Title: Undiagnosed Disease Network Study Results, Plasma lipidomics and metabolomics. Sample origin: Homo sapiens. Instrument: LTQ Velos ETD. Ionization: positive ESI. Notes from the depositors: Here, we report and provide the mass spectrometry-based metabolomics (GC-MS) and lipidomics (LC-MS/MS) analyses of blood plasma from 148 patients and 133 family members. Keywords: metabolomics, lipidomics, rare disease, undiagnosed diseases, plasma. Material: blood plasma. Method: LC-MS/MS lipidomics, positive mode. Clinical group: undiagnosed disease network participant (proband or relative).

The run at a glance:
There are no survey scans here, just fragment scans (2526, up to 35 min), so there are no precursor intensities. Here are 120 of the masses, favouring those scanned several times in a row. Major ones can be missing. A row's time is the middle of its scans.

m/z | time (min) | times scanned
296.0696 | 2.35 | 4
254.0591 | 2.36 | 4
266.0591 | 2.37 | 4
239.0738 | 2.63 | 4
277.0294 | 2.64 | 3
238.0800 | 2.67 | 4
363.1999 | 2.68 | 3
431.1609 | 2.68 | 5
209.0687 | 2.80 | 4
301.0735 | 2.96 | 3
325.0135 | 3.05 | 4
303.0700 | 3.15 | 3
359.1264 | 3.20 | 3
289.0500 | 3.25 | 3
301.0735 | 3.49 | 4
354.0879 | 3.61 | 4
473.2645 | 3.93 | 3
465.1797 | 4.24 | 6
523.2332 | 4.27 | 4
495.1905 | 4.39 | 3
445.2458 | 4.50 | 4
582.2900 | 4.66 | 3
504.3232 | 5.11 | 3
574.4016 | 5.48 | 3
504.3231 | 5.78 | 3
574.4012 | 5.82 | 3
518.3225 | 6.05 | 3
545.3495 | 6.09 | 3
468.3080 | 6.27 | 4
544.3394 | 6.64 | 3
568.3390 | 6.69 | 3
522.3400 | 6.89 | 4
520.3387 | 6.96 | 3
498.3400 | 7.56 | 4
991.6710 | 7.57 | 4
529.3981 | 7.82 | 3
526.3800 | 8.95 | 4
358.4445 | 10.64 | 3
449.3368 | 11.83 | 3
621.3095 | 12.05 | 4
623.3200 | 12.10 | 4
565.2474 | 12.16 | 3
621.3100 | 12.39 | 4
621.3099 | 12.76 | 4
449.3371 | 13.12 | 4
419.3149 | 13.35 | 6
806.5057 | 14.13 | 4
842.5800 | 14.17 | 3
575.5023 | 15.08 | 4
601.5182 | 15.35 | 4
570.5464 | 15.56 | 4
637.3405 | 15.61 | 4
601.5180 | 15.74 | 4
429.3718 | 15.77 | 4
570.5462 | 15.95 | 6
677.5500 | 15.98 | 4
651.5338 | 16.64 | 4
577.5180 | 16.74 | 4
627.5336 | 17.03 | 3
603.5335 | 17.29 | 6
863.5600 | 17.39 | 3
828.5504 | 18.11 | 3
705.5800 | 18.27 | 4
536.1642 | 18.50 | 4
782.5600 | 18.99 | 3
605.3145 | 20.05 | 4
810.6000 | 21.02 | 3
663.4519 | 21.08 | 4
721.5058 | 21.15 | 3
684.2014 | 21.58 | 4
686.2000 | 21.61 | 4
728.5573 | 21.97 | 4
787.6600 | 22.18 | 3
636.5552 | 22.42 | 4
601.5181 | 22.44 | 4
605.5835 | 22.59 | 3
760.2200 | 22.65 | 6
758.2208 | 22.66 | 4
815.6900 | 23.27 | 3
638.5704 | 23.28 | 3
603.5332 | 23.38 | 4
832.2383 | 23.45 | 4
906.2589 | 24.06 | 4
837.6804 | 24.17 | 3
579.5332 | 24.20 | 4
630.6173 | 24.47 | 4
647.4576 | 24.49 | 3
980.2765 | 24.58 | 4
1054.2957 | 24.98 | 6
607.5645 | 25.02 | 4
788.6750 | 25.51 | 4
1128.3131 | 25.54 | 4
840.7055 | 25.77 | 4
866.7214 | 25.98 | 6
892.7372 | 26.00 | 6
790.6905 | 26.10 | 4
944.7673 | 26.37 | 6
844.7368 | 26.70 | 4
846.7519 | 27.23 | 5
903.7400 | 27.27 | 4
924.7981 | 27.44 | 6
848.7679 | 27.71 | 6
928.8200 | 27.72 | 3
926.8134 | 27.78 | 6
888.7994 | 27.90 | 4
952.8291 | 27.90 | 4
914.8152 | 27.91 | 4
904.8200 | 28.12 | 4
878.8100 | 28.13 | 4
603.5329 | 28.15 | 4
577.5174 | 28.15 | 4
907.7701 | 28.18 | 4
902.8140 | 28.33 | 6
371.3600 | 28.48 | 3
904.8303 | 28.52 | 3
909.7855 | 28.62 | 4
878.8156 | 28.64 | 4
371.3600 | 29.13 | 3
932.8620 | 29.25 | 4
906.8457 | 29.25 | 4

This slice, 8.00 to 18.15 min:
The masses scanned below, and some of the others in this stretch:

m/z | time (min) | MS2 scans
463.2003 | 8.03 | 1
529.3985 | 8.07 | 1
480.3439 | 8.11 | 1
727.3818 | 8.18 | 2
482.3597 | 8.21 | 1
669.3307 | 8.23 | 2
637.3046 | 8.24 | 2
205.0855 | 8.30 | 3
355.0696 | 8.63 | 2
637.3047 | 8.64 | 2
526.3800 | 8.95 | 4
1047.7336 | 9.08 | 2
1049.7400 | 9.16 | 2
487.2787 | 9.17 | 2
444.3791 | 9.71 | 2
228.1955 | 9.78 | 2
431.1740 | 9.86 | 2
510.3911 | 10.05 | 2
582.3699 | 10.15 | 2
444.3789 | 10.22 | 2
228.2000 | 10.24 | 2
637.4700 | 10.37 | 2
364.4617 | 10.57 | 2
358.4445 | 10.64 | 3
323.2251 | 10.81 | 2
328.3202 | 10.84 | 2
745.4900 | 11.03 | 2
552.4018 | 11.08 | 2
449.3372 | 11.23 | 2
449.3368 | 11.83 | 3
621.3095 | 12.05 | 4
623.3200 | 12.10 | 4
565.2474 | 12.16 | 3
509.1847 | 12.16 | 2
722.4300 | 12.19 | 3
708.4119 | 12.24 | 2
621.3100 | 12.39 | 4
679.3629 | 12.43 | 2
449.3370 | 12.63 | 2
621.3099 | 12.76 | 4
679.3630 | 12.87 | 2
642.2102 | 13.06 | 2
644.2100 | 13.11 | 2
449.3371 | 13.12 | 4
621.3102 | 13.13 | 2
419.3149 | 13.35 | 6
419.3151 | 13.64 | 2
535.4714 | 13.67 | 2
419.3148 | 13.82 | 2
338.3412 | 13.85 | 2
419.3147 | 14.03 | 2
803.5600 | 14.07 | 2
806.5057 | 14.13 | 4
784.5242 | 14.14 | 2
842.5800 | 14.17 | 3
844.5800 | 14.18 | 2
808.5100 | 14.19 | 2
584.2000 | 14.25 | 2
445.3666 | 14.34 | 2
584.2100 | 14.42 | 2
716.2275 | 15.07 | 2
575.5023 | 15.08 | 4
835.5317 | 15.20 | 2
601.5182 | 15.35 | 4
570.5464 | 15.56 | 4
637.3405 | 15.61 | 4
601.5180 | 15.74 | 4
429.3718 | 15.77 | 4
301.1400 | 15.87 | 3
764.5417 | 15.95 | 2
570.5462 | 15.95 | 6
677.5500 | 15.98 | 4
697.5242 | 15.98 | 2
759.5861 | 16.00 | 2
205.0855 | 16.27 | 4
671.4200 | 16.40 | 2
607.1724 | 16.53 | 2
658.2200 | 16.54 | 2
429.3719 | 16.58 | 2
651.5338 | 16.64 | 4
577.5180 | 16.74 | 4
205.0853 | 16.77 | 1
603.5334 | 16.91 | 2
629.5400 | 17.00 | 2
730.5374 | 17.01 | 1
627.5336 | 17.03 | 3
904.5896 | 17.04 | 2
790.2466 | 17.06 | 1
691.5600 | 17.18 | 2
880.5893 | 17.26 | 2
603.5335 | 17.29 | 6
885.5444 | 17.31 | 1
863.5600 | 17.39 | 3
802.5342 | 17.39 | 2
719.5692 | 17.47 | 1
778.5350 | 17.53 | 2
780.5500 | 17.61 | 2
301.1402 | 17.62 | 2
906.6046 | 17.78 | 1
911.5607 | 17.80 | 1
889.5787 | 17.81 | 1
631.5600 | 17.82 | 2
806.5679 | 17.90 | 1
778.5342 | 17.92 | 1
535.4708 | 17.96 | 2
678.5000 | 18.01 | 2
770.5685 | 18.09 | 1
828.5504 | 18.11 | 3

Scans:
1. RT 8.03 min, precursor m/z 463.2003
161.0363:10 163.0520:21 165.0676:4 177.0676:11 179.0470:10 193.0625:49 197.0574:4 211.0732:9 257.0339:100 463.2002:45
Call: Candidate ion formulas, none certain: C21H37O7P2+ 0.30. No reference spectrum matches.

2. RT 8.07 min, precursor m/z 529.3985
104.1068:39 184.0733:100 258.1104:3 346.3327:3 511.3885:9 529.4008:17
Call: Small ions: 104.1068 C5H14NO+. Candidate ion formulas, none certain: C25H58N2O7P+ 0.16. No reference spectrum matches.

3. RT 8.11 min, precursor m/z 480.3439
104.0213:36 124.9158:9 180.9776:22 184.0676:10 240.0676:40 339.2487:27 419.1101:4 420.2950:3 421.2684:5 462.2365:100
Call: Ion formula C24H51NO6P+; adduct and structure open. A better scan would help confirm this. Much of the strong signal is not assigned to this ion.

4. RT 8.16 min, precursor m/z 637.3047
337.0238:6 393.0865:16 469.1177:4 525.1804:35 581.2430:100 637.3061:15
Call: Ion formula probably C33H51O8P2+. Another ion of the same compound would help confirm this.
Peaks: 637.3061: C33H51O8P2+ (precursor); 581.2430: C29H43O8P2+; 525.1804: C25H35O8P2+; 393.0865: C15H23O8P2+; 337.0238: C11H15O8P2+

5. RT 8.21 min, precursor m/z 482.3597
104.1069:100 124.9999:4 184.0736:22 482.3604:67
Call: Probably LPC O-16:0, C24H52NO6P, as [M+H]+.
Peaks: 482.3604: C24H53NO6P+ (precursor); 184.0736: C5H15NO4P+; 124.9999: C2H6O4P+; 104.1069: C5H14NO+

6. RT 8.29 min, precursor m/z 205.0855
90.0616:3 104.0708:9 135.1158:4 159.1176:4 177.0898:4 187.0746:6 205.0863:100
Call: Ion formula probably C12H13O3+. A better scan would help confirm this.

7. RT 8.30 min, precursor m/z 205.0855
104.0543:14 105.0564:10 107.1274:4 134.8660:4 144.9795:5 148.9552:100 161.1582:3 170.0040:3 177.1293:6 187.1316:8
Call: Ion formula probably C12H13O3+. A better scan would help confirm this. Much of the strong signal is not assigned to this ion.

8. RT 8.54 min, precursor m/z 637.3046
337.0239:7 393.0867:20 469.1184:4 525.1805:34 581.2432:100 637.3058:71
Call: Tentatively CC(C)(C)c1ccc(OP2(=O)OCC3(CO2)COP(=O)(Oc2ccc(C(C)(C)C)cc2C(C)(C)C)OC3)c(C(C)(C)C)c1 (C33H50O8P2, [M+H]+). A better scan would help confirm this.
Peaks: 637.3058: C33H51O8P2+ (precursor); 581.2432: C29H43O8P2+; 525.1805: C25H35O8P2+; 393.0867: C15H23O8P2+; 337.0239: C11H15O8P2+
Chance of each structure for C33H50O8P2 [M+H]+: 0.60 CC(C)(C)c1ccc(OP2(=O)OCC3(CO2)COP(=O)(Oc2ccc(C(C)(C)C)cc2C(C)(C)C)OC3)c(C(C)(C)C)c1; 0.40 none of these

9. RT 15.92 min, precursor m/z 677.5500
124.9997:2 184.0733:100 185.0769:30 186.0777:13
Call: Likely inorganic or metal-containing ion. A better scan would help confirm this.

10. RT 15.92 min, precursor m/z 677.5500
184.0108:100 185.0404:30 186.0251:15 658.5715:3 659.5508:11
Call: Likely inorganic or metal-containing ion. A better scan would help confirm this.

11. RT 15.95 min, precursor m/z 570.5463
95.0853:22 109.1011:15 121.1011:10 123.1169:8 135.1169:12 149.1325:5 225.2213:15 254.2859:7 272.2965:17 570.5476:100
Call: Small ions: 149.1325 C11H17+, 135.1169 C10H15+, 123.1169 C9H15+, 121.1011 C9H13+, 109.1011 C8H13+, 95.0853 C7H11+. No formula scored well. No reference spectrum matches.

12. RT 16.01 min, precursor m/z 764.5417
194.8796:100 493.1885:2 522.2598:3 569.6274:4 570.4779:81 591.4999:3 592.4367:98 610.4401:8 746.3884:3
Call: Ion formula probably C40H79NO10P+. A better scan would help confirm this.

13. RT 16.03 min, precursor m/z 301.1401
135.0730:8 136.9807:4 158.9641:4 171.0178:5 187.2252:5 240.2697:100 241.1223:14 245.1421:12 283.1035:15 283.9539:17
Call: Ion formula probably C16H22NaO4+. Another ion of the same compound would help confirm this. Much of the strong signal is not assigned to this ion.

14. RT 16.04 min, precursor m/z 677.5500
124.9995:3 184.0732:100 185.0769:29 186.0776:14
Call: Likely inorganic or metal-containing ion. A better scan would help confirm this.

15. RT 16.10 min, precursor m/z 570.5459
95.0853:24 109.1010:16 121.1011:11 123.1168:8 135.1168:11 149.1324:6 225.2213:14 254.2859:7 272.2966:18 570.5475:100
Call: Small ions: 149.1324 C11H17+, 135.1168 C10H15+, 123.1168 C9H15+, 121.1011 C9H13+, 109.1010 C8H13+, 95.0853 C7H11+. No formula scored well. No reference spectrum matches.

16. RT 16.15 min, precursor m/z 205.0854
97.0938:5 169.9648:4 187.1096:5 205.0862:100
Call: Ion formula probably C12H13O3+.

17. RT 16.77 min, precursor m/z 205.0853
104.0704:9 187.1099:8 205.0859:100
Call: Ion formula probably C12H13O3+. A better scan would help confirm this.

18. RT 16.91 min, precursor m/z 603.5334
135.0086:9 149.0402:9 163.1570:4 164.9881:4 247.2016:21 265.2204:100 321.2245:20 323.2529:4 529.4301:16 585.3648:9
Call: Ion formula probably C39H71O4+. Much of the strong signal is not assigned to this ion.

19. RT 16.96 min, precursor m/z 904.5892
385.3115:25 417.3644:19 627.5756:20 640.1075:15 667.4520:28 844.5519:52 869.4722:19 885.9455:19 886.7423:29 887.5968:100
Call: Ion formula probably C47H87NO13P+.

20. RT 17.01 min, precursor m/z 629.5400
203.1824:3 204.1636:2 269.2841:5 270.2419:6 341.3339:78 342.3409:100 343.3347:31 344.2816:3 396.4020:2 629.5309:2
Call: Ion formula probably C41H71O4+. What was isolated is the M+2 isotope of that ion.

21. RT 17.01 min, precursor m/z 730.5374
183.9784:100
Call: Probably PC 32:2, C40H77NO8P, as [M]+. A better scan would help confirm this.

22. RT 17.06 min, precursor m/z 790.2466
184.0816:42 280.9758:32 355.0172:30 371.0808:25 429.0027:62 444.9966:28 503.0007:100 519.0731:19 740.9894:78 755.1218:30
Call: Likely siloxane background ion. A better scan would help confirm this.

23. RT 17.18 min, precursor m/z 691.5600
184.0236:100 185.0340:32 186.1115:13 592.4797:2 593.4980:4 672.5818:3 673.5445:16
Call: Likely inorganic or metal-containing ion. A better scan would help confirm this.

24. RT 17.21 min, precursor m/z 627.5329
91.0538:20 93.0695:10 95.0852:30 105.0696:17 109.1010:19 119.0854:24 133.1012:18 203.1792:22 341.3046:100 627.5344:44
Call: Ion formula probably C41H71O4+.
Peaks: 627.5344: C41H71O4+ (precursor); 341.3046: C21H41O3+; 203.1792: C15H23+; 133.1012: C10H13+; 119.0854: C9H11+; 109.1010: C8H13+; 105.0696: C8H9+; 95.0852: C7H11+; 93.0695: C7H9+; 91.0538: C7H7+

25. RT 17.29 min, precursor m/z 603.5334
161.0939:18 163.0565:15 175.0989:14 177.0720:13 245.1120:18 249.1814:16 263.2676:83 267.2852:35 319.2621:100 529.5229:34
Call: Ion formula probably C39H71O4+. Much of the strong signal is not assigned to this ion.

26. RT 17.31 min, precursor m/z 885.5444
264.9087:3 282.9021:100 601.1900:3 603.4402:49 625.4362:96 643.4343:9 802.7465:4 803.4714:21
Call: Ion formula probably C45H83NaO13P+. A better scan would help confirm this.

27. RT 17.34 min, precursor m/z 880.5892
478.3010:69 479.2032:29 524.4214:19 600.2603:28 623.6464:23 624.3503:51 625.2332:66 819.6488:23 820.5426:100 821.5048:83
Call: Ion formula probably C45H87NO13P+. A better scan would help confirm this.

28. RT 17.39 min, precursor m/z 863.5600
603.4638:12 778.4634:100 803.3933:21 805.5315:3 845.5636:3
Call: Ion formula probably C45H84O13P+. A better scan would help confirm this.
Peaks: 778.4634: C39H71O13P+•; 603.4638: C37H63O6+

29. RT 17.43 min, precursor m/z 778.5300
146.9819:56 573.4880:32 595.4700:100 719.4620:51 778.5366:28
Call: Ion formula probably C42H78NNaO8P+. Likely class: Glycerophospholipids.
Peaks: 778.5366: C42H78NNaO8P+ (precursor); 719.4620: C39H69NaO8P+; 573.4880: C37H65O4+; 146.9819: C2H5NaO4P+

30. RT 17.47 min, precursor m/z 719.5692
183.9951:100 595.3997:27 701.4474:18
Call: Ion formula probably C39H80N2O7P+.

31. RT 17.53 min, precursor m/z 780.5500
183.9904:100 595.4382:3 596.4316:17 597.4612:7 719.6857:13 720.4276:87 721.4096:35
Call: Ion formula probably C44H79NO8P+. Much of the strong signal is not assigned to this ion.

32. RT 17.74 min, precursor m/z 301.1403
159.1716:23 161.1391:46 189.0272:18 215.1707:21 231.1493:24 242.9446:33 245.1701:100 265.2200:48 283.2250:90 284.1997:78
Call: Ion formula probably C16H22NaO4+. A better scan would help confirm this.

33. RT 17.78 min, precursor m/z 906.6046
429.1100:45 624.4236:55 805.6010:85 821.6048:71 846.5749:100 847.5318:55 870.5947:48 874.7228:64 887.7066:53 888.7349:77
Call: Ion formula probably C47H89NO13P+. Another ion of the same compound would help confirm this.

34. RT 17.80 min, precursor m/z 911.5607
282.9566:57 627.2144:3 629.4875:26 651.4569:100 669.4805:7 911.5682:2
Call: Ion C47H85NaO13P+, likely [M+Na]+ of C47H85O13P; structure open. A better scan would help confirm this.

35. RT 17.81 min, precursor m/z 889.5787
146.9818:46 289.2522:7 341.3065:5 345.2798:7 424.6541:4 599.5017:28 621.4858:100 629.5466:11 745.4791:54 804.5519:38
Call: Appears at about the same time as scan 34, and together they fit one molecule, C47H85O13P, as [M+Na]+ there and [M+H]+ here. Probably PI 38:3, C47H85O13P, as [M+H]+. A better scan would help confirm this.
Peaks: 804.5519: C43H81O11P+•; 621.4858: C34H70O7P+; 599.5017: C39H67O4+; 345.2798: C23H37O2+; 289.2522: C20H33O+

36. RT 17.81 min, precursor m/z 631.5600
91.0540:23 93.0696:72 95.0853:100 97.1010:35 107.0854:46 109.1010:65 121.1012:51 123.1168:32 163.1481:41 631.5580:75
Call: Small ions: 163.1481 C12H19+, 123.1168 C9H15+, 121.1012 C9H13+, 109.1010 C8H13+, 107.0854 C8H11+, 97.1010 C7H13+, 95.0853 C7H11+, 93.0696 C7H9+, 91.0540 C7H7+. Candidate ion formulas, none certain: C36H75N2O6+ 0.24. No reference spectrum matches.

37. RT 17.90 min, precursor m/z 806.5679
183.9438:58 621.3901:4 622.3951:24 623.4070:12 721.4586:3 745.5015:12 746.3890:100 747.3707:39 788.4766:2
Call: Ion formula probably C46H81NO8P+. Much of the strong signal is not assigned to this ion.

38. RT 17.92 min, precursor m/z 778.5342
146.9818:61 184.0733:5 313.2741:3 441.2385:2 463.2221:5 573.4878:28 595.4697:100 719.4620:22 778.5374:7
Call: Ion formula probably C42H78NNaO8P+.
Peaks: 778.5374: C42H78NNaO8P+ (precursor); 719.4620: C39H69NaO8P+; 573.4878: C37H65O4+; 463.2221: C23H37NaO6P+; 146.9818: C2H5NaO4P+

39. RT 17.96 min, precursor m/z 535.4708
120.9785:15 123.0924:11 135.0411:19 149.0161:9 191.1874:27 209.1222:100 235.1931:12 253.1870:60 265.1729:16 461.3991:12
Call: Ion formula probably C34H63O4+. A better scan would help confirm this. Much of the strong signal is not assigned to this ion.

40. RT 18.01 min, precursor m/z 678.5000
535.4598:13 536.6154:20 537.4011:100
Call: Ion formula probably C44H69ClNO2+. A better scan would help confirm this. Much of the strong signal is not assigned to this ion.

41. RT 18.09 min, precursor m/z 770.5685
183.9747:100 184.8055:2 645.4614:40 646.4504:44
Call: Ion formula probably C43H81NO8P+. A better scan would help confirm this. Much of the strong signal is not assigned to this ion.

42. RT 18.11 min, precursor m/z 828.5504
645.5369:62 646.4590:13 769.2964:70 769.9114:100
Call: Ion formula C46H80NNaO8P+; adduct and structure open. A better scan would help confirm this. Much of the strong signal is not assigned to this ion.

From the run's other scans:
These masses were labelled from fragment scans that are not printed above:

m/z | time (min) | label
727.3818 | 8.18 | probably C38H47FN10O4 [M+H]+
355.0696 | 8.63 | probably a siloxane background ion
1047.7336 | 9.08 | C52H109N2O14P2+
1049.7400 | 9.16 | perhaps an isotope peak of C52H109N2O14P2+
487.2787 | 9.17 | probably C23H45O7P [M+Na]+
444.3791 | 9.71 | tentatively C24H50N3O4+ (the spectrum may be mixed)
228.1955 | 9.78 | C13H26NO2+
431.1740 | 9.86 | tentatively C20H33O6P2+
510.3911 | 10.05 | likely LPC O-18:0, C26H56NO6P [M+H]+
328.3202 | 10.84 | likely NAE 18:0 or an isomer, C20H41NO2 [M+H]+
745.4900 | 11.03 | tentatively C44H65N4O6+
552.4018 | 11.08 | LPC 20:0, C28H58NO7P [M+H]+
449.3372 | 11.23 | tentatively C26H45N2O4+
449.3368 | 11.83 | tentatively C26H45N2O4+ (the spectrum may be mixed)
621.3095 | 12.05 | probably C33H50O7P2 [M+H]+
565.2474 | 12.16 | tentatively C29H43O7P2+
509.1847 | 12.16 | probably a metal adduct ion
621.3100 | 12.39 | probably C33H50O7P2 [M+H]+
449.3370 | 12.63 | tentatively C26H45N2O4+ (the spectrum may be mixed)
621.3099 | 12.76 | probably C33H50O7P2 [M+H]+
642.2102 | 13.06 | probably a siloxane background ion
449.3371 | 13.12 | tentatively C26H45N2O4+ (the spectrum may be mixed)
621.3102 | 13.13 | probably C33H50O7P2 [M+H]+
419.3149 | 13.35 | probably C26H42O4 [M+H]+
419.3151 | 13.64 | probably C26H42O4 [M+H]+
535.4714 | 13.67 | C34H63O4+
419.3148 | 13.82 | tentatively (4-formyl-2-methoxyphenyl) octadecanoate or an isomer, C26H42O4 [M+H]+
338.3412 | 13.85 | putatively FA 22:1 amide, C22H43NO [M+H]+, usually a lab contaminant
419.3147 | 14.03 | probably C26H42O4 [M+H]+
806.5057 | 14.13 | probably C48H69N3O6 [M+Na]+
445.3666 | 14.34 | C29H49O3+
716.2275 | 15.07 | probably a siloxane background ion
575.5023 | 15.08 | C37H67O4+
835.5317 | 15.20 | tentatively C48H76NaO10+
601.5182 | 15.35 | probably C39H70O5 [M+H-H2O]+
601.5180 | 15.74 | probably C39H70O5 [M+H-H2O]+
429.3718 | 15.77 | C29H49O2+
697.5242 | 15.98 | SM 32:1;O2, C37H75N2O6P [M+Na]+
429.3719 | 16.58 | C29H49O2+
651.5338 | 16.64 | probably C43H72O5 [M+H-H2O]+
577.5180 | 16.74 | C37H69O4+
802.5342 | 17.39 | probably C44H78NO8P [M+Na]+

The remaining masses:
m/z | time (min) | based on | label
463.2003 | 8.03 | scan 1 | not assigned
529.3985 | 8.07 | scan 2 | not assigned
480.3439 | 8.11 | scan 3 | probably C24H51NO6P+ (the spectrum may be mixed)
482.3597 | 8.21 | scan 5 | likely LPC O-16:0, C24H52NO6P [M+H]+
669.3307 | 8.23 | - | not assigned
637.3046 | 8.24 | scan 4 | tentatively C33H51O8P2+
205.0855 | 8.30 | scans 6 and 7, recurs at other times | tentatively C12H13O3+ (perhaps background, or a peak's tail)
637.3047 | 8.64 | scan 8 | tentatively CC(C)(C)c1ccc(OP2(=O)OCC3(CO2)COP(=O)(Oc2ccc(C(C)(C)C)cc2C(C)(C)C)OC3)c(C(C)(C)C)c1, C33H50O8P2 [M+H]+, usually a lab contaminant
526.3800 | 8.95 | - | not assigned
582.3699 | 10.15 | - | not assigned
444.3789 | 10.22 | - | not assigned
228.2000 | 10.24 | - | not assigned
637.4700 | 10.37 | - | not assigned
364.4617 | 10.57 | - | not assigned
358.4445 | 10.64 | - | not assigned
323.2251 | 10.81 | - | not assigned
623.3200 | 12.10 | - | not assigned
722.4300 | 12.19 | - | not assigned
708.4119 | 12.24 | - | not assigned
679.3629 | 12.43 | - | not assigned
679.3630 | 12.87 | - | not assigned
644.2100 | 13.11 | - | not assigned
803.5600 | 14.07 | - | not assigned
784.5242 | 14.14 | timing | probably [M+H]+ of the molecule that gives 806.5057 (C48H69N3O6)
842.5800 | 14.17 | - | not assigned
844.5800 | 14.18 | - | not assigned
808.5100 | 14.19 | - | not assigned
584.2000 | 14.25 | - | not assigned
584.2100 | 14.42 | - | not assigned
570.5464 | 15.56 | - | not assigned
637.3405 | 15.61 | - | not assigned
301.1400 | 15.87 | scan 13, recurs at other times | tentatively C16H22NaO4+ (the spectrum may be mixed) (perhaps background, or a peak's tail)
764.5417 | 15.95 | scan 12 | tentatively C40H79NO10P+
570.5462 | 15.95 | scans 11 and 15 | not assigned
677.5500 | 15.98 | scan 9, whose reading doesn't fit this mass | not assigned
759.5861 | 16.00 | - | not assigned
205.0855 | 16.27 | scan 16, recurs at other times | tentatively C12H13O3+ (perhaps background, or a peak's tail)
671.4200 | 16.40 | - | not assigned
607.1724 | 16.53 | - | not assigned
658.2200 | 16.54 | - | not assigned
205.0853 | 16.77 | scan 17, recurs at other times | tentatively C12H13O3+ (perhaps background, or a peak's tail)
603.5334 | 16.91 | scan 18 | tentatively C39H71O4+ (the spectrum may be mixed)
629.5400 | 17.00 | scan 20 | perhaps an isotope peak of C41H71O4+
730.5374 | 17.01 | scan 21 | likely PC 32:2, C40H77NO8P [M]+
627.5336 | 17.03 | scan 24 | tentatively C41H71O4+
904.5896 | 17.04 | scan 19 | tentatively C47H87NO13P+
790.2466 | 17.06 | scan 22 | probably a siloxane background ion
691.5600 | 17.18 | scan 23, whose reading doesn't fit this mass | not assigned
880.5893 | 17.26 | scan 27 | tentatively C45H87NO13P+
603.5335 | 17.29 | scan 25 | tentatively C39H71O4+ (the spectrum may be mixed)
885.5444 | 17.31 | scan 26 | tentatively C45H83NaO13P+
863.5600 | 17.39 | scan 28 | tentatively C45H84O13P+
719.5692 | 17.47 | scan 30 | tentatively C39H80N2O7P+
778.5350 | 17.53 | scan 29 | tentatively C42H78NNaO8P+
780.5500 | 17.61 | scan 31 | tentatively C44H79NO8P+ (the spectrum may be mixed)
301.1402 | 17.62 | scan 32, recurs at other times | tentatively C16H22NaO4+ (perhaps background, or a peak's tail)
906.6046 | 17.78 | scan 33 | tentatively C47H89NO13P+
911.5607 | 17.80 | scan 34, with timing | probably [M+Na]+ of the molecule that gives 889.5787 (likely PI 38:3)
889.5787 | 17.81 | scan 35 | likely PI 38:3, C47H85O13P [M+H]+
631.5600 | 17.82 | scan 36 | not assigned
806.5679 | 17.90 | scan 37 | tentatively C46H81NO8P+ (the spectrum may be mixed)
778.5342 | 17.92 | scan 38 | tentatively C42H78NNaO8P+
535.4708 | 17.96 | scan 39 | tentatively C34H63O4+ (the spectrum may be mixed)
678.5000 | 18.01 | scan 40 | tentatively C44H69ClNO2+ (the spectrum may be mixed)
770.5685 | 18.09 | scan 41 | tentatively C43H81NO8P+ (the spectrum may be mixed)
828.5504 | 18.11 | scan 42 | probably C46H80NNaO8P+ (the spectrum may be mixed)

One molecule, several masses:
- At 14.13 min, 2 masses probably come from one molecule, C48H69N3O6: 806.5057 [M+Na]+ and 784.5242 [M+H]+.
- At 17.81 min, 2 masses probably come from one molecule, likely PI 38:3 (C47H85O13P): 889.5787 [M+H]+ and 911.5607 [M+Na]+.